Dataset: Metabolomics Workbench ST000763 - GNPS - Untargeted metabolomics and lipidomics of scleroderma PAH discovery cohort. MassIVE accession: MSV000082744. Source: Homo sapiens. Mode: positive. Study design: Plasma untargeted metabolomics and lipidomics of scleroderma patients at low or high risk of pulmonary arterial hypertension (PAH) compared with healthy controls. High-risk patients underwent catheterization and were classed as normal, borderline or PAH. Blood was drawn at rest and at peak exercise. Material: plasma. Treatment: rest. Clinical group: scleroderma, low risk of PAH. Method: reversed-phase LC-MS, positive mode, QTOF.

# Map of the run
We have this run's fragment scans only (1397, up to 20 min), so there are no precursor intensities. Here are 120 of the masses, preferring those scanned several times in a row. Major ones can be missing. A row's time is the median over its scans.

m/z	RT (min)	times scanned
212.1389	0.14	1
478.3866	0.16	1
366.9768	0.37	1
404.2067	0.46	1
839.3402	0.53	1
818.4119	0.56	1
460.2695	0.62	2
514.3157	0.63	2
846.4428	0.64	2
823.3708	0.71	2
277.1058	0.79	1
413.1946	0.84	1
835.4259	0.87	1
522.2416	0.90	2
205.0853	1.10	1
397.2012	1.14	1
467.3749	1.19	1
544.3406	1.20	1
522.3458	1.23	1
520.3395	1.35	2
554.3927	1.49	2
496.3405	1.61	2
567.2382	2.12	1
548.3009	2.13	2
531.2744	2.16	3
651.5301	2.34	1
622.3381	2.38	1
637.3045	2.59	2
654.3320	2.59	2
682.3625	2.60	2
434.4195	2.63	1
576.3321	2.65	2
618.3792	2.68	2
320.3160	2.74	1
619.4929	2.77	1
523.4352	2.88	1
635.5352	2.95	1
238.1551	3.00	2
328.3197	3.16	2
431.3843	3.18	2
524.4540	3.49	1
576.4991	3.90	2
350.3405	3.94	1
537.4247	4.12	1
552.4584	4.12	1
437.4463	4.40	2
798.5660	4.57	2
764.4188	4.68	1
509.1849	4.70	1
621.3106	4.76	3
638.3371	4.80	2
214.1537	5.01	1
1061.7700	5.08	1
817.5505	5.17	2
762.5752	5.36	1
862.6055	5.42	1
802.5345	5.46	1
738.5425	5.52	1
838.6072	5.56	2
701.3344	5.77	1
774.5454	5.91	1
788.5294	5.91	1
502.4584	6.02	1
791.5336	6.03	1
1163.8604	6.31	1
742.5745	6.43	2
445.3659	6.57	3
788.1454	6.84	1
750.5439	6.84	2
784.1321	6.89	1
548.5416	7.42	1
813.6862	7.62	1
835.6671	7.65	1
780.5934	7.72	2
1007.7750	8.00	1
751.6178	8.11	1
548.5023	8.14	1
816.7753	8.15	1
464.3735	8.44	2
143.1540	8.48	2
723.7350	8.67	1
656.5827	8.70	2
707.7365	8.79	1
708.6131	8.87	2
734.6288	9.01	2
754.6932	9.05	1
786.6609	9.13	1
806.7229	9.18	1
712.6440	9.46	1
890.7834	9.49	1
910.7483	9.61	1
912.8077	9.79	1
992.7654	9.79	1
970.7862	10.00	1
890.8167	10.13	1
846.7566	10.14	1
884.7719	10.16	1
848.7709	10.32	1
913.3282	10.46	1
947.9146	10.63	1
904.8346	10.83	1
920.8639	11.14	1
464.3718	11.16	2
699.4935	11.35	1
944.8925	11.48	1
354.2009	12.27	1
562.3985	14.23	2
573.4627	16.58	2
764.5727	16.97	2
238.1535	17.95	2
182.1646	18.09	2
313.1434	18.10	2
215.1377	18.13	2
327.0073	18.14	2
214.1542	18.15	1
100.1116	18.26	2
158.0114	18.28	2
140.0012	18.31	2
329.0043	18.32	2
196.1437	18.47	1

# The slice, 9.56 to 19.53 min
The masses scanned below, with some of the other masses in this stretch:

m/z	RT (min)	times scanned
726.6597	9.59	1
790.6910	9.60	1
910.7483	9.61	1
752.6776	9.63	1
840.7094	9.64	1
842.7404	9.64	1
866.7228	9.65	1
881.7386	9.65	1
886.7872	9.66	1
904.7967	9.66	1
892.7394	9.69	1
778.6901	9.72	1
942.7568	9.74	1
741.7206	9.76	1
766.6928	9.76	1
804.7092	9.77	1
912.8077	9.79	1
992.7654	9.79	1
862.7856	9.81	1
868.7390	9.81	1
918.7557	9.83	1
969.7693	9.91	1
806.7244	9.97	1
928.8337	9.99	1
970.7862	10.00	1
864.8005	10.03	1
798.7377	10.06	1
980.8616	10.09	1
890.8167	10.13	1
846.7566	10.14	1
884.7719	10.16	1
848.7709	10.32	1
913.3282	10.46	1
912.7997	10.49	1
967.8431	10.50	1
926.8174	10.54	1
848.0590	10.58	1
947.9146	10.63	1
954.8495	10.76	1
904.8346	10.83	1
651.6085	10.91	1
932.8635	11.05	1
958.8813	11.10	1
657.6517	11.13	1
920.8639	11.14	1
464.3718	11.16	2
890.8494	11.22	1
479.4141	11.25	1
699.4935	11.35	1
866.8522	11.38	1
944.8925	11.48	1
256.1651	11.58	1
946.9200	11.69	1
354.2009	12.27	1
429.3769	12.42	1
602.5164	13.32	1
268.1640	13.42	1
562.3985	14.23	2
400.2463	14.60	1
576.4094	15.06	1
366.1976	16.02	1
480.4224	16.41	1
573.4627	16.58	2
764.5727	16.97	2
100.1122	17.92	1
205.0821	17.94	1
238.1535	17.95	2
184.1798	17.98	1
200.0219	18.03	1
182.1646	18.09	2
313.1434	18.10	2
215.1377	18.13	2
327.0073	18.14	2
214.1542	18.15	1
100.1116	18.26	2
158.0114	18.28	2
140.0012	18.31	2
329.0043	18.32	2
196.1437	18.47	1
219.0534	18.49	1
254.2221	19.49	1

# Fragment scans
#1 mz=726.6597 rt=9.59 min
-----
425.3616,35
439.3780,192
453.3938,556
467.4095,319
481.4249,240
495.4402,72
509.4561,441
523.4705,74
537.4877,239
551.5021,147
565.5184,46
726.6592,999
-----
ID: Lipid: TG 41:0 (C44H84O6, [M+NH4]+).
Annotated peaks: 726.6592 C44H88NO6+ precursor; 565.5184 C36H69O4+ (C8H19NO2 lost); 551.5021 C35H67O4+ (C9H21NO2 lost); 537.4877 C34H65O4+ (C10H23NO2 lost); 523.4705 C33H63O4+; 509.4561 C32H61O4+; 495.4402 C31H59O4+; 481.4249 C30H57O4+; 467.4095 C29H55O4+; 453.3938 C28H53O4+; 439.3780 C27H51O4+; 425.3616 C26H49O4+

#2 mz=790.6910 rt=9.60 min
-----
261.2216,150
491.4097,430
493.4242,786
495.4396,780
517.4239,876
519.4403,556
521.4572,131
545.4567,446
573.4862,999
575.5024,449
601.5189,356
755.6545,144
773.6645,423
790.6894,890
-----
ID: Level 3: TG 46:3 | C49H88O6 | [M+NH4]+.
Annotated peaks: 790.6894 C49H92NO6+ precursor; 773.6645 C49H89O6+ (NH3 lost); 755.6545 C49H87O5+ (H2O + NH3 lost); 601.5189 C39H69O4+ (C10H23NO2 lost); 575.5024 C37H67O4+; 573.4862 C37H65O4+; 545.4567 C35H61O4+; 521.4572 C33H61O4+; 519.4403 C33H59O4+; 517.4239 C33H57O4+; 495.4396 C31H59O4+; 493.4242 C31H57O4+; 491.4097 C31H55O4+; 261.2216 C18H29O+

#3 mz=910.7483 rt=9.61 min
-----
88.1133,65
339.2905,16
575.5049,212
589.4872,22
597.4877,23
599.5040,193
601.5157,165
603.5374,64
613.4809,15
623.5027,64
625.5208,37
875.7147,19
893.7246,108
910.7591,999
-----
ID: The ion is C57H100NO7+. Estimated probability 0.93. Likely class: Glycerolipids.
Annotated peaks: 910.7591 C57H100NO7+ precursor; 893.7246 C57H97O7+ (NH3 lost); 875.7147 C57H95O6+ (H2O + NH3 lost); 625.5208 C41H69O4+; 623.5027 C41H67O4+; 613.4809 C39H65O5+; 599.5040 C39H67O4+; 597.4877 C39H65O4+; 589.4872 C40H63NO2+•; 575.5049 C37H67O4+; 339.2905 C21H39O3+

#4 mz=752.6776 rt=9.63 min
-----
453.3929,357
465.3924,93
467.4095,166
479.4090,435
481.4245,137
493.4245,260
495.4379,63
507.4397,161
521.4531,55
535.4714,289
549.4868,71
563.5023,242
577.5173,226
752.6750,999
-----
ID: Lipid: TG 43:1 (C46H86O6, [M+NH4]+).
Annotated peaks: 752.6750 C46H90NO6+ precursor; 577.5173 C37H69O4+ (C9H21NO2 lost); 563.5023 C36H67O4+ (C10H23NO2 lost); 549.4868 C35H65O4+; 535.4714 C34H63O4+; 507.4397 C32H59O4+; 493.4245 C31H57O4+; 481.4245 C30H57O4+; 479.4090 C30H55O4+; 467.4095 C29H55O4+; 465.3924 C29H53O4+; 453.3929 C28H53O4+

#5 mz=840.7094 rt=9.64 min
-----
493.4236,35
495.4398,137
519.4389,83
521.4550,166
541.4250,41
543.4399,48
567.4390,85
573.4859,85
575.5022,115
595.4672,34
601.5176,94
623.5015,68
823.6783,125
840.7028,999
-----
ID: [M+NH4]+ of TG 50:6, C53H90O6 (rule-based lipid annotation).
Annotated peaks: 840.7028 C53H94NO6+ precursor; 823.6783 C53H91O6+ (NH3 lost); 623.5015 C41H67O4+; 601.5176 C39H69O4+; 575.5022 C37H67O4+; 573.4859 C37H65O4+; 567.4390 C37H59O4+; 543.4399 C35H59O4+; 541.4250 C35H57O4+; 521.4550 C33H61O4+; 519.4389 C33H59O4+; 495.4398 C31H59O4+; 493.4236 C31H57O4+

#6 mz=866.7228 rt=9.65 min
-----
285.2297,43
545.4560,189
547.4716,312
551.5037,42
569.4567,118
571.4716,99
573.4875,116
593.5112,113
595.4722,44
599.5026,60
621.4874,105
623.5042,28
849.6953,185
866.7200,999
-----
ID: triacylglycerol; TG 52:7; C55H92O6; [M+NH4]+.
Annotated peaks: 866.7200 C55H96NO6+ precursor; 849.6953 C55H93O6+ (NH3 lost); 623.5042 C41H67O4+; 621.4874 C41H65O4+; 599.5026 C39H67O4+; 595.4722 C39H63O4+; 593.5112 C37H69O5+; 573.4875 C37H65O4+; 571.4716 C37H63O4+; 569.4567 C37H61O4+; 551.5037 C35H67O4+; 547.4716 C35H63O4+; 545.4560 C35H61O4+

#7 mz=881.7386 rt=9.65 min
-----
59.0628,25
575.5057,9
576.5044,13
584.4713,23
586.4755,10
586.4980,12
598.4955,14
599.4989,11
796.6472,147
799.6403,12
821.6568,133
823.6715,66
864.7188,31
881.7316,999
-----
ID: Ion formula probably C55H97N2O6+. This ion alone may not settle the call. Estimated probability 0.73.
Annotated peaks: 881.7316 C55H97N2O6+ precursor; 823.6715 C52H89NO6+•; 821.6568 C52H87NO6+•; 796.6472 C50H86NO6+ (C5H11N lost); 599.4989 C34H67N2O6+; 575.5057 C37H67O4+

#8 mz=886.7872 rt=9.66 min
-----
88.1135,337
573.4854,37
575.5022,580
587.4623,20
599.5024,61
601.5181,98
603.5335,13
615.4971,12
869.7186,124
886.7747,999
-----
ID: The ion is C56H104NO6+. Estimated probability 0.96.
Annotated peaks: 601.5181 C39H69O4+; 599.5024 C39H67O4+; 575.5022 C37H67O4+; 573.4854 C37H65O4+

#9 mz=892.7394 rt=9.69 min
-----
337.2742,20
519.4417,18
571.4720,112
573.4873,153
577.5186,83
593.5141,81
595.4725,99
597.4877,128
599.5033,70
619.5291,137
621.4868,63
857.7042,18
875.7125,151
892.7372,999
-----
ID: triacylglycerol; TG 54:8; C57H94O6; [M+NH4]+. Only the total of carbons and double bonds is known.
Annotated peaks: 892.7372 C57H98NO6+ precursor; 875.7125 C57H95O6+ (NH3 lost); 857.7042 C57H93O5+ (H2O + NH3 lost); 621.4868 C41H65O4+; 619.5291 C39H71O5+; 599.5033 C39H67O4+; 597.4877 C39H65O4+; 595.4725 C39H63O4+; 593.5141 C37H69O5+; 577.5186 C37H69O4+; 573.4873 C37H65O4+; 571.4720 C37H63O4+; 519.4417 C33H59O4+; 337.2742 C21H37O3+

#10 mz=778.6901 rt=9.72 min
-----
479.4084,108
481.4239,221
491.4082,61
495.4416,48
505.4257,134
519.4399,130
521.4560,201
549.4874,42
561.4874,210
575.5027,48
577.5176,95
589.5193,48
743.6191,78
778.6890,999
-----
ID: Lipid: TG 45:2 (C48H88O6, [M+NH4]+).
Annotated peaks: 778.6890 C48H92NO6+ precursor; 589.5193 C38H69O4+ (C10H23NO2 lost); 577.5176 C37H69O4+; 575.5027 C37H67O4+; 561.4874 C36H65O4+; 549.4874 C35H65O4+; 521.4560 C33H61O4+; 519.4399 C33H59O4+; 505.4257 C32H57O4+; 495.4416 C31H59O4+; 491.4082 C31H55O4+; 481.4239 C30H57O4+; 479.4084 C30H55O4+

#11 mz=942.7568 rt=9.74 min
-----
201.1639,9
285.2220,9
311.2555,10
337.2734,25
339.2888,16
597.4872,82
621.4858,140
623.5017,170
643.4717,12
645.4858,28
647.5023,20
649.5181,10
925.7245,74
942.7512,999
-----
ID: Level 3: TG 58:11 | C61H96O6 | [M+NH4]+.
Annotated peaks: 942.7512 C61H100NO6+ precursor; 925.7245 C61H97O6+ (NH3 lost); 649.5181 C43H69O4+; 647.5023 C43H67O4+; 645.4858 C43H65O4+; 643.4717 C43H63O4+; 623.5017 C41H67O4+; 621.4858 C41H65O4+; 597.4872 C39H65O4+; 339.2888 C21H39O3+; 337.2734 C21H37O3+; 285.2220 C20H29O+; 201.1639 C15H21+

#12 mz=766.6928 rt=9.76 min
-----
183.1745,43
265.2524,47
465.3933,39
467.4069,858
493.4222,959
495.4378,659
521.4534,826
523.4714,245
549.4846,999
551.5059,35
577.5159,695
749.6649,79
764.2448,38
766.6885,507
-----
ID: Level 3: TG 44:1 | C47H88O6 | [M+NH4]+. Only the total of carbons and double bonds is known.
Annotated peaks: 766.6885 C47H92NO6+ precursor; 749.6649 C47H89O6+ (NH3 lost); 523.4714 C33H63O4+; 265.2524 C18H33O+; 183.1745 C12H23O+

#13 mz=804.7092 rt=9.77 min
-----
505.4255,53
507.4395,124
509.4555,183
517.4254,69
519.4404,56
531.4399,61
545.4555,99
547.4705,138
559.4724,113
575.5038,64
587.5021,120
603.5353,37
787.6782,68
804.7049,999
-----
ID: Lipid: TG 47:3 (C50H90O6, [M+NH4]+).
Annotated peaks: 804.7049 C50H94NO6+ precursor; 787.6782 C50H91O6+ (NH3 lost); 603.5353 C39H71O4+; 587.5021 C38H67O4+; 575.5038 C37H67O4+; 559.4724 C36H63O4+; 547.4705 C35H63O4+; 545.4555 C35H61O4+; 531.4399 C34H59O4+; 519.4404 C33H59O4+; 517.4254 C33H57O4+; 509.4555 C32H61O4+; 507.4395 C32H59O4+; 505.4255 C32H57O4+

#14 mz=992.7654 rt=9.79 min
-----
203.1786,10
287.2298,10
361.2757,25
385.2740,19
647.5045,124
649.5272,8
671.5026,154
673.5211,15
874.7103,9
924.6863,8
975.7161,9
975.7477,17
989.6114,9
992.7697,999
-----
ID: Level 3: TG 62:14 | C65H98O6 | [M+NH4]+. Only the total of carbons and double bonds is known.
Annotated peaks: 992.7697 C65H102NO6+ precursor; 975.7477 C65H99O6+ (NH3 lost); 874.7103 C60H92NO3+ (C5H10O3 lost); 673.5211 C45H69O4+; 671.5026 C45H67O4+; 647.5045 C43H67O4+; 385.2740 C25H37O3+; 361.2757 C23H37O3+; 203.1786 C15H23+

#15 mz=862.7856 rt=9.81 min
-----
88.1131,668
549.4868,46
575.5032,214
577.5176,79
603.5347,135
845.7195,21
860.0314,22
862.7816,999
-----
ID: The ion is C54H104NO6+. Estimated probability 0.98. Likely class: Glycerolipids.
Annotated peaks: 862.7816 C54H104NO6+ precursor; 603.5347 C39H71O4+; 577.5176 C37H69O4+; 575.5032 C37H67O4+; 549.4868 C35H65O4+

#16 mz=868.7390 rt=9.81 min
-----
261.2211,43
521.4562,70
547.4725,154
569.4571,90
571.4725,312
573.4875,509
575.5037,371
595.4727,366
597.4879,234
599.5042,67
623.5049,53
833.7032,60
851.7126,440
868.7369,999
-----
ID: [M+NH4]+ of TG 52:6, C55H94O6 (rule-based lipid annotation).
Annotated peaks: 868.7369 C55H98NO6+ precursor; 851.7126 C55H95O6+ (NH3 lost); 833.7032 C55H93O5+ (H2O + NH3 lost); 623.5049 C41H67O4+; 599.5042 C39H67O4+; 597.4879 C39H65O4+; 595.4727 C39H63O4+; 575.5037 C37H67O4+; 573.4875 C37H65O4+; 571.4725 C37H63O4+; 569.4571 C37H61O4+; 547.4725 C35H63O4+; 521.4562 C33H61O4+; 261.2211 C18H29O+

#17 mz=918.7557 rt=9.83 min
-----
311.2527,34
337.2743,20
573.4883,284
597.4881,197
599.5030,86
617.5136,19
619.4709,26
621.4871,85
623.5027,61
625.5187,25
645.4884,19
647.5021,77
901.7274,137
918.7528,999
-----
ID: Level 3: TG 56:9 | C59H96O6 | [M+NH4]+. Sum composition; the individual chains are not resolved.
Annotated peaks: 918.7528 C59H100NO6+ precursor; 901.7274 C59H97O6+ (NH3 lost); 647.5021 C43H67O4+; 645.4884 C43H65O4+; 625.5187 C41H69O4+; 623.5027 C41H67O4+; 621.4871 C41H65O4+; 619.4709 C41H63O4+; 617.5136 C39H69O5+; 599.5030 C39H67O4+; 597.4881 C39H65O4+; 573.4883 C37H65O4+; 337.2743 C21H37O3+

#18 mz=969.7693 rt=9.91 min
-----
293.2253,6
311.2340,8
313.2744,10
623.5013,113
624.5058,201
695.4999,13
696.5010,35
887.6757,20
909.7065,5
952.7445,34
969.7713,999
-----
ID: Ion formula probably C63H102NO6+. The selected precursor is its M+1 isotope peak.

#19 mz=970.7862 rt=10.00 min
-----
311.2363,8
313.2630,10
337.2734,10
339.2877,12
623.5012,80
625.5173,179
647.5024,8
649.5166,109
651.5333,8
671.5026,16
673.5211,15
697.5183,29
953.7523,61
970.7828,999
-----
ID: The ion is C63H104NO6+. Estimated probability 0.99.
Annotated peaks: 970.7828 C63H104NO6+ precursor; 697.5183 C47H69O4+; 673.5211 C45H69O4+; 671.5026 C45H67O4+; 651.5333 C43H71O4+; 649.5166 C43H69O4+; 647.5024 C43H67O4+; 625.5173 C41H69O4+; 623.5012 C41H67O4+; 339.2877 C21H39O3+; 337.2734 C21H37O3+; 311.2363 C22H31O+

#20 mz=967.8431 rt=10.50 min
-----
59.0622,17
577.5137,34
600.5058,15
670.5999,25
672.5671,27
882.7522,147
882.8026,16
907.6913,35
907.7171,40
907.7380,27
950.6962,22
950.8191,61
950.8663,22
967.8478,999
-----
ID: The ion is C61H111N2O6+. This ion alone may not settle the call. Estimated probability 0.97.
Annotated peaks: 967.8478 C61H111N2O6+ precursor; 950.8191 C61H108NO6+ (NH3 lost); 882.7522 C56H100NO6+ (C5H11N lost); 672.5671 C43H76O5+•; 670.5999 C40H80NO6+; 577.5137 C32H69N2O6+

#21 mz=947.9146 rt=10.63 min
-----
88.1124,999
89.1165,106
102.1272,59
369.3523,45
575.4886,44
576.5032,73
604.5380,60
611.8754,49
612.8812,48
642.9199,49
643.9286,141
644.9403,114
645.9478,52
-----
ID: By mass alone: 102.1272 C6H16N+, 88.1124 C5H14N+. No confident formula. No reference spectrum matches.

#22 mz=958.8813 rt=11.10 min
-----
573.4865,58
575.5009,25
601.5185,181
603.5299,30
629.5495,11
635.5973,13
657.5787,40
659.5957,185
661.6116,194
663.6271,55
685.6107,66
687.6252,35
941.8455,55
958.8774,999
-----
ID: The ion is C61H116NO6+. Estimated probability 1.00.
Annotated peaks: 958.8774 C61H116NO6+ precursor; 687.6252 C45H83O4+; 685.6107 C45H81O4+; 663.6271 C43H83O4+; 661.6116 C43H81O4+; 659.5957 C43H79O4+; 657.5787 C43H77O4+; 635.5973 C41H79O4+; 629.5495 C41H73O4+; 601.5185 C39H69O4+; 575.5009 C37H67O4+; 573.4865 C37H65O4+

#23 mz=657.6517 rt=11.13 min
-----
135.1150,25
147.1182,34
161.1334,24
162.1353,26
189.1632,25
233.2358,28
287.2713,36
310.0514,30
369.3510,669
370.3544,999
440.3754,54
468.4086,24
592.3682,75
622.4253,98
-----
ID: Ranked ion formulas (unconfirmed): C40H85N2O4+ 0.11. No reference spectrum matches.

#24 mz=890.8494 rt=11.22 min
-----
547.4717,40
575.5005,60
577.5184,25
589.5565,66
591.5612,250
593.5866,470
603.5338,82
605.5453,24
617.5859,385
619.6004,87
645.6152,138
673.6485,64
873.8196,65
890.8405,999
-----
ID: The ion is best explained as C57H112NO5+.
Annotated peaks: 673.6485 C45H85O3+; 645.6152 C43H81O3+; 619.6004 C41H79O3+; 617.5859 C41H77O3+; 593.5866 C39H77O3+; 589.5565 C39H73O3+; 577.5184 C37H69O4+

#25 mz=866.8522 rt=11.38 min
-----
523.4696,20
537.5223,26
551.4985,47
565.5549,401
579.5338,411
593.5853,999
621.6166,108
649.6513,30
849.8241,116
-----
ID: Ion formula probably C55H112NO5+.
Annotated peaks: 849.8241 C55H109O5+ (NH3 lost); 621.6166 C41H81O3+; 593.5853 C39H77O3+; 565.5549 C37H73O3+

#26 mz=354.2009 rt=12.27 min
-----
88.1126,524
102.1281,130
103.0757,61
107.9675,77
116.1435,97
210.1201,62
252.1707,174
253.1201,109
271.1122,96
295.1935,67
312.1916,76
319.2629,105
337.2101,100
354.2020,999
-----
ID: Mass differences fit C2H2O to 312.1916. By mass alone: 116.1435 C7H18N+, 103.0757 C5H11O2+, 102.1281 C6H16N+, 88.1126 C5H14N+. Ranked ion formulas (unconfirmed): C17H28N3O5+ 0.25. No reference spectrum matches.

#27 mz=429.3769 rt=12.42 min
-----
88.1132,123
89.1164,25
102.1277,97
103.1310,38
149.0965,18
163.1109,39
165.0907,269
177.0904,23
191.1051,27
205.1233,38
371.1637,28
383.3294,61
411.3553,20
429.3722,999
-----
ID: By mass alone: 149.0965 C10H13O+, 102.1277 C6H16N+. No confident formula. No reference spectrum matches.

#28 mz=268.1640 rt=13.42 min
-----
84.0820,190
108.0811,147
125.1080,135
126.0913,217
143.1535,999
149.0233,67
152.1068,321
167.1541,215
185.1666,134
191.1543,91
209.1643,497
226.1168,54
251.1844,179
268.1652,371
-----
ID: By mass alone: 167.1541 C10H19N2+, 143.1535 C8H19N2+, 125.1080 C7H13N2+, 108.0811 C7H10N+. No confident formula. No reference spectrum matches.

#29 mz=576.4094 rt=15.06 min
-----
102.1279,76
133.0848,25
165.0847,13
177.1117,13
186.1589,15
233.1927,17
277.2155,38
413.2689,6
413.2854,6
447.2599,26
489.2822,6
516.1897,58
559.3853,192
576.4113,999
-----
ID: The ion is C30H58NO9+. Estimated probability 0.96.
Annotated peaks: 576.4113 C30H58NO9+ precursor; 559.3853 C30H55O9+ (NH3 lost); 447.2599 C22H39O9+ (C8H19N lost); 277.2155 C18H29O2+; 177.1117 C8H17O4+

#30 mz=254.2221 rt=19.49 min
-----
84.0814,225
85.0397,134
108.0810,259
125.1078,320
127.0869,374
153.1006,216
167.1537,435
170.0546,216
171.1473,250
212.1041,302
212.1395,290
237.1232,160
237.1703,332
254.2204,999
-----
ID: By mass alone: 167.1537 C10H19N2+, 127.0869 C6H11N2O+, 125.1078 C7H13N2+, 108.0810 C7H10N+, 85.0397 C3H5N2O+, 84.0814 C5H10N+. No confident formula. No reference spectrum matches.

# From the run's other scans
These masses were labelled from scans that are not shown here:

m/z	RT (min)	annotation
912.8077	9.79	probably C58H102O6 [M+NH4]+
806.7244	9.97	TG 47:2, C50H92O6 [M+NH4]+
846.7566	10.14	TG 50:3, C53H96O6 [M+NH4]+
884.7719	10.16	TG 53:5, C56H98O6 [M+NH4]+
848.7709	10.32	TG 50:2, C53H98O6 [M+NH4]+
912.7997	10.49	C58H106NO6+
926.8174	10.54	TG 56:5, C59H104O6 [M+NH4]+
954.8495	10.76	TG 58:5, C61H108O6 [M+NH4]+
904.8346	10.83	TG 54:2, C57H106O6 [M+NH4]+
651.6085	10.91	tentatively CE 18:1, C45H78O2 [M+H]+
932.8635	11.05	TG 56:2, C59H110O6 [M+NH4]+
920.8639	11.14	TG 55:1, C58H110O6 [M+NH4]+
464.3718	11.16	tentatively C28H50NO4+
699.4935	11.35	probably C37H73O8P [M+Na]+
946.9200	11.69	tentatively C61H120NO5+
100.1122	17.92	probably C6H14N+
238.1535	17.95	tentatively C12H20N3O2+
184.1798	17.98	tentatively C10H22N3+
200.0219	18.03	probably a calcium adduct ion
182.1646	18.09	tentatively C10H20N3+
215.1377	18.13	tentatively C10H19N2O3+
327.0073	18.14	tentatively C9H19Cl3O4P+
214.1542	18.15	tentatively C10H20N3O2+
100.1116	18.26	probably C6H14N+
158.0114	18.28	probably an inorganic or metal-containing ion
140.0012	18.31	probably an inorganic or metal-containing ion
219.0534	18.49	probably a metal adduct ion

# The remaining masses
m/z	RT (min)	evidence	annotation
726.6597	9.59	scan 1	TG 41:0, C44H84O6 [M+NH4]+
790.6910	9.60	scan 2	TG 46:3, C49H88O6 [M+NH4]+
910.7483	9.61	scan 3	C57H100NO7+
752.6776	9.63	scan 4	TG 43:1, C46H86O6 [M+NH4]+
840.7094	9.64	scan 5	TG 50:6, C53H90O6 [M+NH4]+
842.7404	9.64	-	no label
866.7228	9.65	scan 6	TG 52:7, C55H92O6 [M+NH4]+
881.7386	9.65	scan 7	tentatively C55H97N2O6+
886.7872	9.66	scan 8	C56H104NO6+
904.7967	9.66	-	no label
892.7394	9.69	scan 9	TG 54:8, C57H94O6 [M+NH4]+
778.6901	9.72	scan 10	TG 45:2, C48H88O6 [M+NH4]+
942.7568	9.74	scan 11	TG 58:11, C61H96O6 [M+NH4]+
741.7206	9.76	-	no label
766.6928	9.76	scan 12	TG 44:1, C47H88O6 [M+NH4]+
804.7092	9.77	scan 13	TG 47:3, C50H90O6 [M+NH4]+
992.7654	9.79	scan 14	TG 62:14, C65H98O6 [M+NH4]+
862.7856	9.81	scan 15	C54H104NO6+
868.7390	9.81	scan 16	TG 52:6, C55H94O6 [M+NH4]+
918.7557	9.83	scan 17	TG 56:9, C59H96O6 [M+NH4]+
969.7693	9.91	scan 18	perhaps an isotope peak of C63H102NO6+
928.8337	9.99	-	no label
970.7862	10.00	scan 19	C63H104NO6+
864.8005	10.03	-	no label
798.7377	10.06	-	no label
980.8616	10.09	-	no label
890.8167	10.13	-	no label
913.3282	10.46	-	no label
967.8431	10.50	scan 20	probably C61H111N2O6+
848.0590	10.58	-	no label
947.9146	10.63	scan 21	no label
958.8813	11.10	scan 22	C61H116NO6+
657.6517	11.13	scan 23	no label
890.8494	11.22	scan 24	C57H112NO5+
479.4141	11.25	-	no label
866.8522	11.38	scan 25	tentatively C55H112NO5+
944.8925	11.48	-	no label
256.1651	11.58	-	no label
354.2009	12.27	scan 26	no label
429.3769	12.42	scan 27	no label
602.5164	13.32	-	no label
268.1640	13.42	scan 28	no label
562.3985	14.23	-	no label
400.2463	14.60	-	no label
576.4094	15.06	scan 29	C30H58NO9+
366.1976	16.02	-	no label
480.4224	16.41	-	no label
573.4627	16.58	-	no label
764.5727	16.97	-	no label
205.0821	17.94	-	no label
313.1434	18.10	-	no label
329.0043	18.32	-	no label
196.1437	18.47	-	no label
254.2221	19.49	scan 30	no label